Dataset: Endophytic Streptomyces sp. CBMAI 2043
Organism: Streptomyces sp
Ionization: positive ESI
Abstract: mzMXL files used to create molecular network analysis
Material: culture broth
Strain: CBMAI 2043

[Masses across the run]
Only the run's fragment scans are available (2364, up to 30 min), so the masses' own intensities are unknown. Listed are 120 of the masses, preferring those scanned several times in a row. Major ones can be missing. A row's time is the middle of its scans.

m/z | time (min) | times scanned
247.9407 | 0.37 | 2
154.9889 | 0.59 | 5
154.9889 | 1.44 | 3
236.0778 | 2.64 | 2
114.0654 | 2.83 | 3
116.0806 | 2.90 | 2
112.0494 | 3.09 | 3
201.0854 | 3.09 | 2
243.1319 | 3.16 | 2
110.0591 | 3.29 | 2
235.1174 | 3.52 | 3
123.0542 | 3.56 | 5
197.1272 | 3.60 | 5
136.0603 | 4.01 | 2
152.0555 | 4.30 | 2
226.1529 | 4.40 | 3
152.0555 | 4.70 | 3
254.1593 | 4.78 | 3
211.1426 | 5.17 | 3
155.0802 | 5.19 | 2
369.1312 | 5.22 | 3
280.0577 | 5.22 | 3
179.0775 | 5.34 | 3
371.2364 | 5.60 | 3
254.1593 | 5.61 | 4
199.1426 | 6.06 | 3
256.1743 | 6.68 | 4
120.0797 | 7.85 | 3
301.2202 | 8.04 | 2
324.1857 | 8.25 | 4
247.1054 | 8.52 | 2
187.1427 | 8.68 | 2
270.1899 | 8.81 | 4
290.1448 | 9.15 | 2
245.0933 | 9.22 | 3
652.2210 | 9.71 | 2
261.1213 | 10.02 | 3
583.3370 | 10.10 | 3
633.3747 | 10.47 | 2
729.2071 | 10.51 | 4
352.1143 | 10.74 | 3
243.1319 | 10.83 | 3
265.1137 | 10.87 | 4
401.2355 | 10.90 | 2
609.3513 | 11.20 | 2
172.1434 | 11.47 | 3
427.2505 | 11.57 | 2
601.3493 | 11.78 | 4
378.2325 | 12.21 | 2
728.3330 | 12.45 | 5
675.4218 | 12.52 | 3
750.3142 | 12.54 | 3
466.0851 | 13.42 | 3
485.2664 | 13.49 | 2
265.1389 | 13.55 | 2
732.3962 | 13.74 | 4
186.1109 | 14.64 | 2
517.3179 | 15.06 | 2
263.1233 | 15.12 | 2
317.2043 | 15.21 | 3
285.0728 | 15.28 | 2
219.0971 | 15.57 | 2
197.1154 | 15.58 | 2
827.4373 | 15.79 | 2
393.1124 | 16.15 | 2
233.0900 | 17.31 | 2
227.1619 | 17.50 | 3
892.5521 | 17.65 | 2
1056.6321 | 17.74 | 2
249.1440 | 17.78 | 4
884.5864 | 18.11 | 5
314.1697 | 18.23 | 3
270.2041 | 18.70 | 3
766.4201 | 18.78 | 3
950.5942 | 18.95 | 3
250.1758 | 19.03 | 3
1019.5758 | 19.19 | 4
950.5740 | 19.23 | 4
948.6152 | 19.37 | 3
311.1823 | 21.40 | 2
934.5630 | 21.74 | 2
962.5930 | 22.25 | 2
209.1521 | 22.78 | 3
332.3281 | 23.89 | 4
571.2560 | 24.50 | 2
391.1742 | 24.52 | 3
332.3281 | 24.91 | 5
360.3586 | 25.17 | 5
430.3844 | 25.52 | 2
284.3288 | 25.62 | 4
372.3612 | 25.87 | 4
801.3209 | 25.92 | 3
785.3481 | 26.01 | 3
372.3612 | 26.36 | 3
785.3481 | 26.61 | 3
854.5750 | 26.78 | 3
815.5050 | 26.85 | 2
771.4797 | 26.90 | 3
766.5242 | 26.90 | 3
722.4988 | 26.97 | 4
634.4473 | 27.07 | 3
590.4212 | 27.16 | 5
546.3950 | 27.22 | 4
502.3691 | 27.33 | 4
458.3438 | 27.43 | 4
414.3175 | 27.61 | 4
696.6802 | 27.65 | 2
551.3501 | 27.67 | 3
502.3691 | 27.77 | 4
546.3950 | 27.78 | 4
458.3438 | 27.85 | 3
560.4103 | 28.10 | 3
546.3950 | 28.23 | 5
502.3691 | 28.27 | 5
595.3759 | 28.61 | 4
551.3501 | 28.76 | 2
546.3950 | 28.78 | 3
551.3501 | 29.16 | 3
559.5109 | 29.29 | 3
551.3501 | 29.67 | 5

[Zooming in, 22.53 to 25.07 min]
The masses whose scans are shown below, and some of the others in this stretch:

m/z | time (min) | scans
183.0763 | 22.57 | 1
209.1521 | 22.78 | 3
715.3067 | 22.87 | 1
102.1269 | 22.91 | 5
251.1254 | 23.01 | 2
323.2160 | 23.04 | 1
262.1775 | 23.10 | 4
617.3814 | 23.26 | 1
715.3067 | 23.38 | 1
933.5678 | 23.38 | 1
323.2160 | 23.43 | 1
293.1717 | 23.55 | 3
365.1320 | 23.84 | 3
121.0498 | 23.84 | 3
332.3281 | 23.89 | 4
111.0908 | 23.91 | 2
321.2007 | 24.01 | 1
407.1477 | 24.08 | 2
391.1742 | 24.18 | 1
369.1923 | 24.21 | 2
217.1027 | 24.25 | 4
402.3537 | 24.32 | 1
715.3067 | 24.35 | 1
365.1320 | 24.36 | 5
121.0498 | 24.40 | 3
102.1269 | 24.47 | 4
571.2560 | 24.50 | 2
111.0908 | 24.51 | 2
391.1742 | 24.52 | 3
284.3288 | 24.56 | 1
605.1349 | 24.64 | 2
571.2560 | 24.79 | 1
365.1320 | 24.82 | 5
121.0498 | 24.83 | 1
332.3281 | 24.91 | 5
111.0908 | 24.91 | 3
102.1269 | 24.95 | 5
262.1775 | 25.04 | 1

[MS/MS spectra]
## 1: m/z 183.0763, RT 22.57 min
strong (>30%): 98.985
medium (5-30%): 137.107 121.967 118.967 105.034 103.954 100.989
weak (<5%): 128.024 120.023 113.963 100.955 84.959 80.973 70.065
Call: C6H16O4P+; most likely C6H15O4P as [M+H]+. No structure assigned. Class: Organic phosphoric acids and derivatives.
Fragment ions:
  m/z 98.985 H4O4P+
Candidates for C6H15O4P [M+H]+, with the chance of each:
  Triethyl phosphate, CCOP(=O)(OCC)OCC (0.39)
  Diisopropylphosphate, CC(C)OP(=O)(O)OC(C)C (0.06)
  ethyl 2-methylpropyl hydrogen phosphate, CCOP(=O)(O)OCC(C)C (0.04)
  none of these (0.51)

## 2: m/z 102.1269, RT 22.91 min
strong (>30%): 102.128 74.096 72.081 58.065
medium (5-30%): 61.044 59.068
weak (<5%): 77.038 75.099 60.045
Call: C6H16N+; most likely C6H15N as [M+H]+. No structure assigned. Class: Organonitrogen compounds.
Fragment ions:
  m/z 58.065 C3H8N+
  m/z 72.081 C4H10N+
  m/z 74.096 C4H12N+
  m/z 102.128 C6H16N+ precursor
Candidates for C6H15N [M+H]+, with the chance of each:
  Triethylamine, CCN(CC)CC (0.54)
  none of these (0.46)

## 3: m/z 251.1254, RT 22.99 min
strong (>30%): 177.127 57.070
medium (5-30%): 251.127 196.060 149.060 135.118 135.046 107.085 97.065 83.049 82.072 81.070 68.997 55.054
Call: C14H19O4+; most likely C14H18O4 as [M+H]+. No structure assigned.
Fragment ions:
  m/z 55.054 C4H7+
  m/z 57.070 C4H9+
  m/z 68.997 C3HO2+
  m/z 81.070 C6H9+
  m/z 83.049 C5H7O+
  m/z 97.065 C6H9O+
  m/z 107.085 C8H11+
  m/z 135.118 C10H15+
  m/z 149.060 C9H9O2+
  m/z 251.127 C14H19O4+ precursor
Candidates for C14H18O4 [M+H]+, with the chance of each:
  3,6-ditert-butylfuro[3,2-b]furan-2,5-dione, CC(C)(C)C1=C2OC(=O)C(C(C)(C)C)=C2OC1=O (0.09)
  1,4-ditert-butylfuro[3,4-c]furan-3,6-dione, CC(C)(C)C1=C2C(=O)OC(C(C)(C)C)=C2C(=O)O1 (0.07)
  C=CC1(C)COC(=O)C12OC(C(C)CC)=CC2=O (0.06)
  none of these (0.78)

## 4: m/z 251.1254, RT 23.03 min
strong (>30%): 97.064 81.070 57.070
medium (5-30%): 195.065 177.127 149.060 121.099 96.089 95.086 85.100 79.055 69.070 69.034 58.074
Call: Composition C14H19O4+; not identified further.
Fragment ions:
  m/z 57.070 C4H9+
  m/z 69.034 C4H5O+
  m/z 69.070 C5H9+
  m/z 79.055 C6H7+
  m/z 81.070 C6H9+
  m/z 95.086 C7H11+
  m/z 97.064 C6H9O+
  m/z 149.060 C9H9O2+
  m/z 195.065 C10H11O4+
Candidates for C14H18O4 [M+H]+, with the chance of each:
  C=CC1(C)COC(=O)C12OC(C(C)CC)=CC2=O (0.21)
  none of these (0.79)

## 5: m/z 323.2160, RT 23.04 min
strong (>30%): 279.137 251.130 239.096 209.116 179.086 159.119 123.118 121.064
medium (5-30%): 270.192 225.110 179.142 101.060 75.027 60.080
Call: Fragments with one fitting formula: 60.080 C3H10N+.

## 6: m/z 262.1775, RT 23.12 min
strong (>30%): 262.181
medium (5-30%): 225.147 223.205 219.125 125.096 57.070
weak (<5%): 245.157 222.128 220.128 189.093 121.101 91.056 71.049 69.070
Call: Composition C16H24NO2+; not identified further.
Fragment ions:
  m/z 57.070 C4H9+
  m/z 69.070 C5H9+
  m/z 71.049 C4H7O+
  m/z 121.101 C9H13+
  m/z 125.096 C8H13O+
  m/z 219.125 C13H17NO2+•
  m/z 262.181 C16H24NO2+ precursor

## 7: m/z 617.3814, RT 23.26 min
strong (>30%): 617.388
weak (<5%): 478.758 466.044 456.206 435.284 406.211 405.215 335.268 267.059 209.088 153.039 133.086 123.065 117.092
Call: Fragments with one fitting formula: 133.086 C6H13O3+, 117.092 C6H13O2+. Possible markers: 133.086 (polyethylene glycol unit).

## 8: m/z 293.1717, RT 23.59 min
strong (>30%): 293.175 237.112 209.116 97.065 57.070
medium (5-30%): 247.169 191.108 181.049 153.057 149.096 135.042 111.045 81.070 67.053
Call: Composition C17H25O4+; not identified further.
Fragment ions:
  m/z 57.070 C4H9+
  m/z 67.053 C5H7+
  m/z 81.070 C6H9+
  m/z 97.065 C6H9O+
  m/z 111.045 C6H7O2+
  m/z 149.096 C10H13O+
  m/z 191.108 C12H15O2+
  m/z 209.116 C12H17O3+
  m/z 237.112 C13H17O4+
  m/z 247.169 C16H23O2+
  m/z 293.175 C17H25O4+ precursor

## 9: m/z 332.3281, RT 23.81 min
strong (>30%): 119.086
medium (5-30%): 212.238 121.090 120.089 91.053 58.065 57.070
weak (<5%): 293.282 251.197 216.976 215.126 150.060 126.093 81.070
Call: Ion formula probably C23H42N+. This scan alone may not settle the call.
Fragment ions:
  m/z 57.070 C4H9+
  m/z 58.065 C3H8N+
  m/z 81.070 C6H9+
  m/z 119.086 C9H11+
  m/z 212.238 C14H30N+

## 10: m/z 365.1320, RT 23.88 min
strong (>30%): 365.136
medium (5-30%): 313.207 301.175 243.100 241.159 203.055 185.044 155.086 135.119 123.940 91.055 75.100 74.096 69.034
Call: Fragments with one fitting formula: 155.086 C12H11+, 91.055 C7H7+, 74.096 C4H12N+. Possible markers: 91.055 (benzyl or tropylium).

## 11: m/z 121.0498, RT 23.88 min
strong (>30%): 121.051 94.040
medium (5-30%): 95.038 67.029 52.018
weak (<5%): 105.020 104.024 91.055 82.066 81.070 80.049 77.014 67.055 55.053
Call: Likely Purine, c1ncc2nc[nH]c2n1 (C5H4N4, [M+H]+).
Fragment ions:
  m/z 52.018 C3H2N+
  m/z 67.029 C3H3N2+
  m/z 77.014 C4HN2+
  m/z 94.040 C4H4N3+
  m/z 105.020 C4HN4+
  m/z 121.051 C5H5N4+ precursor
Candidates for C5H4N4 [M+H]+, with the chance of each:
  Purine, c1ncc2nc[nH]c2n1 (0.81)
  none of these (0.19)

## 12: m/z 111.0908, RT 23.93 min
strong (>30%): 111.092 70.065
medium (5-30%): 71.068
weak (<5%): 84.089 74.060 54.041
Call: Composition C6H11N2+; not identified further.
Fragment ions:
  m/z 70.065 C4H8N+
  m/z 111.092 C6H11N2+ precursor

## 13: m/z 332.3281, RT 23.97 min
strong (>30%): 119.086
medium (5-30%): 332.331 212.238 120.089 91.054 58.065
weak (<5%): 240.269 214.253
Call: Composition C23H42N+; not identified further. Class: Benzene and substituted derivatives.
Fragment ions:
  m/z 58.065 C3H8N+
  m/z 91.054 C7H7+
  m/z 119.086 C9H11+
  m/z 212.238 C14H30N+
  m/z 240.269 C16H34N+
  m/z 332.331 C23H42N+ precursor

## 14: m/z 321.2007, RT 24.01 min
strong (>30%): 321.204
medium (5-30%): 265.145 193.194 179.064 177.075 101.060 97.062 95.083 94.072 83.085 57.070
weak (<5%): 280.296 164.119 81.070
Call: Fragments with one fitting formula: 101.060 C5H9O2+, 83.085 C6H11+, 81.070 C6H9+, 57.070 C4H9+.

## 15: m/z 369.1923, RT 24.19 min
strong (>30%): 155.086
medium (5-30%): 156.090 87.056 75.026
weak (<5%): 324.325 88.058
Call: Fragments with one fitting formula: 155.086 C12H11+, 87.056 C3H7N2O+. Candidate ion formulas, none certain: C17H29N4O3S+ 0.16.

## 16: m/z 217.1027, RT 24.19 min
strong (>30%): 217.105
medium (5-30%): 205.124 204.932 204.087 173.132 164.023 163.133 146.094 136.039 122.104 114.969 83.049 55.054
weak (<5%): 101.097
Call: Fragments with one fitting formula: 55.054 C4H7+.

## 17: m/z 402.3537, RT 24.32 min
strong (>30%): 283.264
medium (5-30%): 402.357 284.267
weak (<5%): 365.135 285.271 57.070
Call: [M]+ of C23H48NO4; probably 2-hexadecanoyloxyethyl-bis(2-hydroxyethyl)-methylazanium, CCCCCCCCCCCCCCCC(=O)OCC[N+](C)(CCO)CCO or a near isomer.
Fragment ions:
  m/z 283.264 C18H35O2+
  m/z 402.357 C23H48NO4+ precursor

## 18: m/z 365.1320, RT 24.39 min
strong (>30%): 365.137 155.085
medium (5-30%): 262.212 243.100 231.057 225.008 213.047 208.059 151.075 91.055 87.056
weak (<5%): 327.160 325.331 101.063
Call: Ion formula probably C20H22NaO5+. This scan alone may not settle the call.
Fragment ions:
  m/z 91.055 C7H7+
  m/z 151.075 C9H11O2+
  m/z 155.085 C12H11+
  m/z 243.100 C13H16NaO3+
  m/z 365.137 C20H22NaO5+ precursor

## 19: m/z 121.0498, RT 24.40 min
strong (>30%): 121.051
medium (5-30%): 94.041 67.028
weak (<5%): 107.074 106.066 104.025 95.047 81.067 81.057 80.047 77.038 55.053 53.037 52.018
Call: [M+H]+ of C5H4N4; best candidate, uncertain: Purine, c1ncc2nc[nH]c2n1. This scan alone may not settle the call.
Fragment ions:
  m/z 52.018 C3H2N+
  m/z 67.028 C3H3N2+
  m/z 94.041 C4H4N3+
  m/z 121.051 C5H5N4+ precursor
Candidates for C5H4N4 [M+H]+, with the chance of each:
  Purine, c1ncc2nc[nH]c2n1 (0.52)
  2,4,7,8-tetrazabicyclo[4.2.1]nona-1(8),2,4,6(9)-tetraene, C1=NC=Nc2cc1[nH]n2 (0.10)
  2-(1H-azirin-2-yl)-1,3,5-triazine, C1=C(c2ncncn2)N1 (0.03)
  none of these (0.35)

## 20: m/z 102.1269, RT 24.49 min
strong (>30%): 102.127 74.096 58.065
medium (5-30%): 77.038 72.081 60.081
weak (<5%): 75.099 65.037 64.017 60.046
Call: [M+H]+ of C6H15N; best candidate, uncertain: Triethylamine, CCN(CC)CC. Class: Organonitrogen compounds.
Fragment ions:
  m/z 58.065 C3H8N+
  m/z 60.081 C3H10N+
  m/z 72.081 C4H10N+
  m/z 74.096 C4H12N+
  m/z 102.127 C6H16N+ precursor
Candidates for C6H15N [M+H]+, with the chance of each:
  Triethylamine, CCN(CC)CC (0.63)
  none of these (0.37)

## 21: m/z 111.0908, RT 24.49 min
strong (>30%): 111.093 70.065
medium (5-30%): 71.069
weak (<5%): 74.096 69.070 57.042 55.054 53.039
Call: Composition C6H11N2+; not identified further.
Fragment ions:
  m/z 53.039 C4H5+
  m/z 55.054 C4H7+
  m/z 70.065 C4H8N+
  m/z 111.093 C6H11N2+ precursor

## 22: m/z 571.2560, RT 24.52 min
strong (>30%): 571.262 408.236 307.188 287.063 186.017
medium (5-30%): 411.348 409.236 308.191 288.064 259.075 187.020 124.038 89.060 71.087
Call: [M+Na]+ of C28H40N2O9; best candidate, uncertain: Antimycin A, CCCCCCC1C(=O)OC(C)C(NC(=O)c2cccc(NC=O)c2O)C(=O)OC(C)C1OC(=O)CC(C)C. Class: Benzene and substituted derivatives.
Fragment ions:
  m/z 71.087 C5H11+
  m/z 89.060 C4H9O2+
  m/z 124.038 C4H7NNaO2+
  m/z 186.017 C8H5NNaO3+
  m/z 259.075 C18H11O2+
  m/z 287.063 C12H12N2NaO5+
  m/z 408.236 C20H35NNaO6+
  m/z 571.262 C28H40N2NaO9+ precursor
Candidates for C28H40N2O9 [M+Na]+, with the chance of each:
  Antimycin A, CCCCCCC1C(=O)OC(C)C(NC(=O)c2cccc(NC=O)c2O)C(=O)OC(C)C1OC(=O)CC(C)C (0.61)
  Antimycin A1a, CCCCCCC1C(=O)OC(C)C(NC(=O)c2cccc(NC=O)c2O)C(=O)OC(C)C1OC(=O)C(C)CC (0.14)
  CCCCCCC1C(=O)OC(C)C(NC(=O)c2cccc(NC=O)c2O)C(=O)OC(C)C1C(C)(CC)C(=O)O (0.03)
  none of these (0.22)

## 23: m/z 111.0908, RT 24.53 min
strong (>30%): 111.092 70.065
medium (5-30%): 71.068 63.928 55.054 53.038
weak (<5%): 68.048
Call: Composition C6H11N2+; not identified further.
Fragment ions:
  m/z 55.054 C4H7+
  m/z 70.065 C4H8N+
  m/z 111.092 C6H11N2+ precursor

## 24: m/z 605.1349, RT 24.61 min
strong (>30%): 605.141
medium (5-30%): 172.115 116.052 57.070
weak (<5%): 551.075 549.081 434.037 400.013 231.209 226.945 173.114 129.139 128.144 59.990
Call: Fragments with one fitting formula: 129.139 C7H17N2+, 128.144 C8H18N+, 57.070 C4H9+.

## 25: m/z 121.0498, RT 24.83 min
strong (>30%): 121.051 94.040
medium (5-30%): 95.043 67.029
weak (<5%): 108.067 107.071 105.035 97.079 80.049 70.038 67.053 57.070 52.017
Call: [M+H]+ of C5H4N4; best candidate, uncertain: Purine, c1ncc2nc[nH]c2n1.
Fragment ions:
  m/z 52.017 C3H2N+
  m/z 67.029 C3H3N2+
  m/z 94.040 C4H4N3+
  m/z 121.051 C5H5N4+ precursor
Candidates for C5H4N4 [M+H]+, with the chance of each:
  Purine, c1ncc2nc[nH]c2n1 (0.69)
  2,4,7,8-tetrazabicyclo[4.2.1]nona-1(8),2,4,6(9)-tetraene, C1=NC=Nc2cc1[nH]n2 (0.03)
  none of these (0.28)

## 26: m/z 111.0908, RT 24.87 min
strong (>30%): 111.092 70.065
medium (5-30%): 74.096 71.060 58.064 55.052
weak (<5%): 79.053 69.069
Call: Composition C6H11N2+; not identified further.
Fragment ions:
  m/z 58.064 C3H8N+
  m/z 70.065 C4H8N+
  m/z 71.060 C3H7N2+
  m/z 111.092 C6H11N2+ precursor

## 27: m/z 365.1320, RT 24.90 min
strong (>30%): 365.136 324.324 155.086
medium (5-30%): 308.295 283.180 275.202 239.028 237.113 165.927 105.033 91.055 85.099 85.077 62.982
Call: Fragments with one fitting formula: 155.086 C12H11+, 91.055 C7H7+, 85.077 C4H9N2+. Possible markers: 91.055 (benzyl or tropylium).

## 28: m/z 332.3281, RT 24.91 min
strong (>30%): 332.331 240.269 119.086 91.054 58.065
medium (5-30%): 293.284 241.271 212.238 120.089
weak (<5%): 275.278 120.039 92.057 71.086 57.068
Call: Composition C23H42N+; not identified further. Class: Benzene and substituted derivatives.
Fragment ions:
  m/z 58.065 C3H8N+
  m/z 71.086 C5H11+
  m/z 91.054 C7H7+
  m/z 119.086 C9H11+
  m/z 212.238 C14H30N+
  m/z 240.269 C16H34N+
  m/z 332.331 C23H42N+ precursor

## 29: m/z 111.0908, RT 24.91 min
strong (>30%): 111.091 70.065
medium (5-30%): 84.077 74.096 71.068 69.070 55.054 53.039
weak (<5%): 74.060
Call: Composition C6H11N2+; not identified further.
Fragment ions:
  m/z 53.039 C4H5+
  m/z 55.054 C4H7+
  m/z 69.070 C5H9+
  m/z 70.065 C4H8N+
  m/z 111.091 C6H11N2+ precursor

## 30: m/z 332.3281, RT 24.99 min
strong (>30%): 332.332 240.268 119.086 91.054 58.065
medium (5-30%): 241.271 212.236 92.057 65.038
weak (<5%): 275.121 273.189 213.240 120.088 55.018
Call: Ion formula probably C23H42N+.
Fragment ions:
  m/z 58.065 C3H8N+
  m/z 65.038 C5H5+
  m/z 91.054 C7H7+
  m/z 119.086 C9H11+
  m/z 240.268 C16H34N+
  m/z 332.332 C23H42N+ precursor
Candidates for C23H42N [M]+, with the chance of each:
  dodecyl-[(4-ethylphenyl)methyl]-dimethylazanium, CCCCCCCCCCCC[N+](C)(C)Cc1ccc(CC)cc1 (0.27)
  Benzyl-dimethyl-tetradecylammonium, CCCCCCCCCCCCCC[N+](C)(C)Cc1ccccc1 (0.08)
  dodecyl-dimethyl-(1-phenylpropan-2-yl)azanium, CCCCCCCCCCCC[N+](C)(C)C(C)Cc1ccccc1 (0.06)
  none of these (0.59)

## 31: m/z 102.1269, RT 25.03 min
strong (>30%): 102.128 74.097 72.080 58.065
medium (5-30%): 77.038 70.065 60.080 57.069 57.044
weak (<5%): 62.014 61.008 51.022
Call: [M+H]+ of C6H15N; best candidate, uncertain: Triethylamine, CCN(CC)CC. Class: Organonitrogen compounds.
Fragment ions:
  m/z 58.065 C3H8N+
  m/z 60.080 C3H10N+
  m/z 72.080 C4H10N+
  m/z 74.097 C4H12N+
  m/z 102.128 C6H16N+ precursor
Candidates for C6H15N [M+H]+, with the chance of each:
  Triethylamine, CCN(CC)CC (0.62)
  none of these (0.38)

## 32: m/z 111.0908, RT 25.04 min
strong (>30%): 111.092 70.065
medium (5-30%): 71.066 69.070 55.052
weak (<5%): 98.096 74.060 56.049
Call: Composition C6H11N2+; not identified further.
Fragment ions:
  m/z 56.049 C3H6N+
  m/z 69.070 C5H9+
  m/z 70.065 C4H8N+
  m/z 111.092 C6H11N2+ precursor

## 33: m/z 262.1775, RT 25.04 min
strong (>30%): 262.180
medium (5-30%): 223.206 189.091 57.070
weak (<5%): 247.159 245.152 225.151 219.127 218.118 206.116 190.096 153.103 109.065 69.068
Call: Ion formula probably C16H24NO2+.

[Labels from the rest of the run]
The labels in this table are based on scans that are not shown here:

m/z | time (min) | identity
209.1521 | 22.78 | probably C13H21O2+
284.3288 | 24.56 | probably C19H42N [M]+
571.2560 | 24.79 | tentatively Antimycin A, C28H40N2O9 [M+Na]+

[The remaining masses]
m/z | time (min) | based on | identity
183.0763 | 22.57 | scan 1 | probably C6H15O4P [M+H]+
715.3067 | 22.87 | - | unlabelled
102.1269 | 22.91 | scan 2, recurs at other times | probably C6H15N [M+H]+ (perhaps background, or a peak's tail)
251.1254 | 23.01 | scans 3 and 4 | probably C14H18O4 [M+H]+
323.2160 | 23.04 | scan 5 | unlabelled
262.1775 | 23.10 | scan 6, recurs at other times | C16H24NO2+ (perhaps background, or a peak's tail)
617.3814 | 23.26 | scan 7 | unlabelled
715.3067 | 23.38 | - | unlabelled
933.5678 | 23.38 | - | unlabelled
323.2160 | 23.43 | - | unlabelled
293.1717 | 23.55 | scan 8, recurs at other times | C17H25O4+ (perhaps background, or a peak's tail)
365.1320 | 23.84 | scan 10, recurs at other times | unlabelled (perhaps background, or a peak's tail)
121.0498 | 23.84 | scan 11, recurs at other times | likely Purine, C5H4N4 [M+H]+ (perhaps background, or a peak's tail)
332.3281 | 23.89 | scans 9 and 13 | tentatively C23H42N+
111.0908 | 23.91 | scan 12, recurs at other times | C6H11N2+ (perhaps background, or a peak's tail)
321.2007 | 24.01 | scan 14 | unlabelled
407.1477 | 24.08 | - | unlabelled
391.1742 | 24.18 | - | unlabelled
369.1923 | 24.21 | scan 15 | unlabelled
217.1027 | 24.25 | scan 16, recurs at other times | unlabelled (perhaps background, or a peak's tail)
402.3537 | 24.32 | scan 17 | likely 2-hexadecanoyloxyethyl-bis(2-hydroxyethyl)-methylazanium or an isomer, C23H48NO4 [M]+, usually a lab contaminant
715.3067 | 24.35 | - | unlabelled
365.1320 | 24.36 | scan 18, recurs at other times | tentatively C20H22NaO5+ (perhaps background, or a peak's tail)
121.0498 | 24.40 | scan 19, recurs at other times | tentatively Purine, C5H4N4 [M+H]+ (perhaps background, or a peak's tail)
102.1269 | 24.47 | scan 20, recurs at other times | tentatively Triethylamine, C6H15N [M+H]+, usually a lab contaminant (perhaps background, or a peak's tail)
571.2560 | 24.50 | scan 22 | tentatively Antimycin A, C28H40N2O9 [M+Na]+
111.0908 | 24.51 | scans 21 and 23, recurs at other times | C6H11N2+ (perhaps background, or a peak's tail)
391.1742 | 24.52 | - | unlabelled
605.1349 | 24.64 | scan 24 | unlabelled
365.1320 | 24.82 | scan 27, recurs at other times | unlabelled (perhaps background, or a peak's tail)
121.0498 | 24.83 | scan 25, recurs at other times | tentatively Purine, C5H4N4 [M+H]+ (perhaps background, or a peak's tail)
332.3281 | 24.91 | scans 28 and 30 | C23H42N+
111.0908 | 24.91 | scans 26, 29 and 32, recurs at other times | C6H11N2+ (perhaps background, or a peak's tail)
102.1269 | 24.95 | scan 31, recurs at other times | tentatively Triethylamine, C6H15N [M+H]+, usually a lab contaminant (perhaps background, or a peak's tail)
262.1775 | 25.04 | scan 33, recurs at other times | tentatively C16H24NO2+ (perhaps background, or a peak's tail)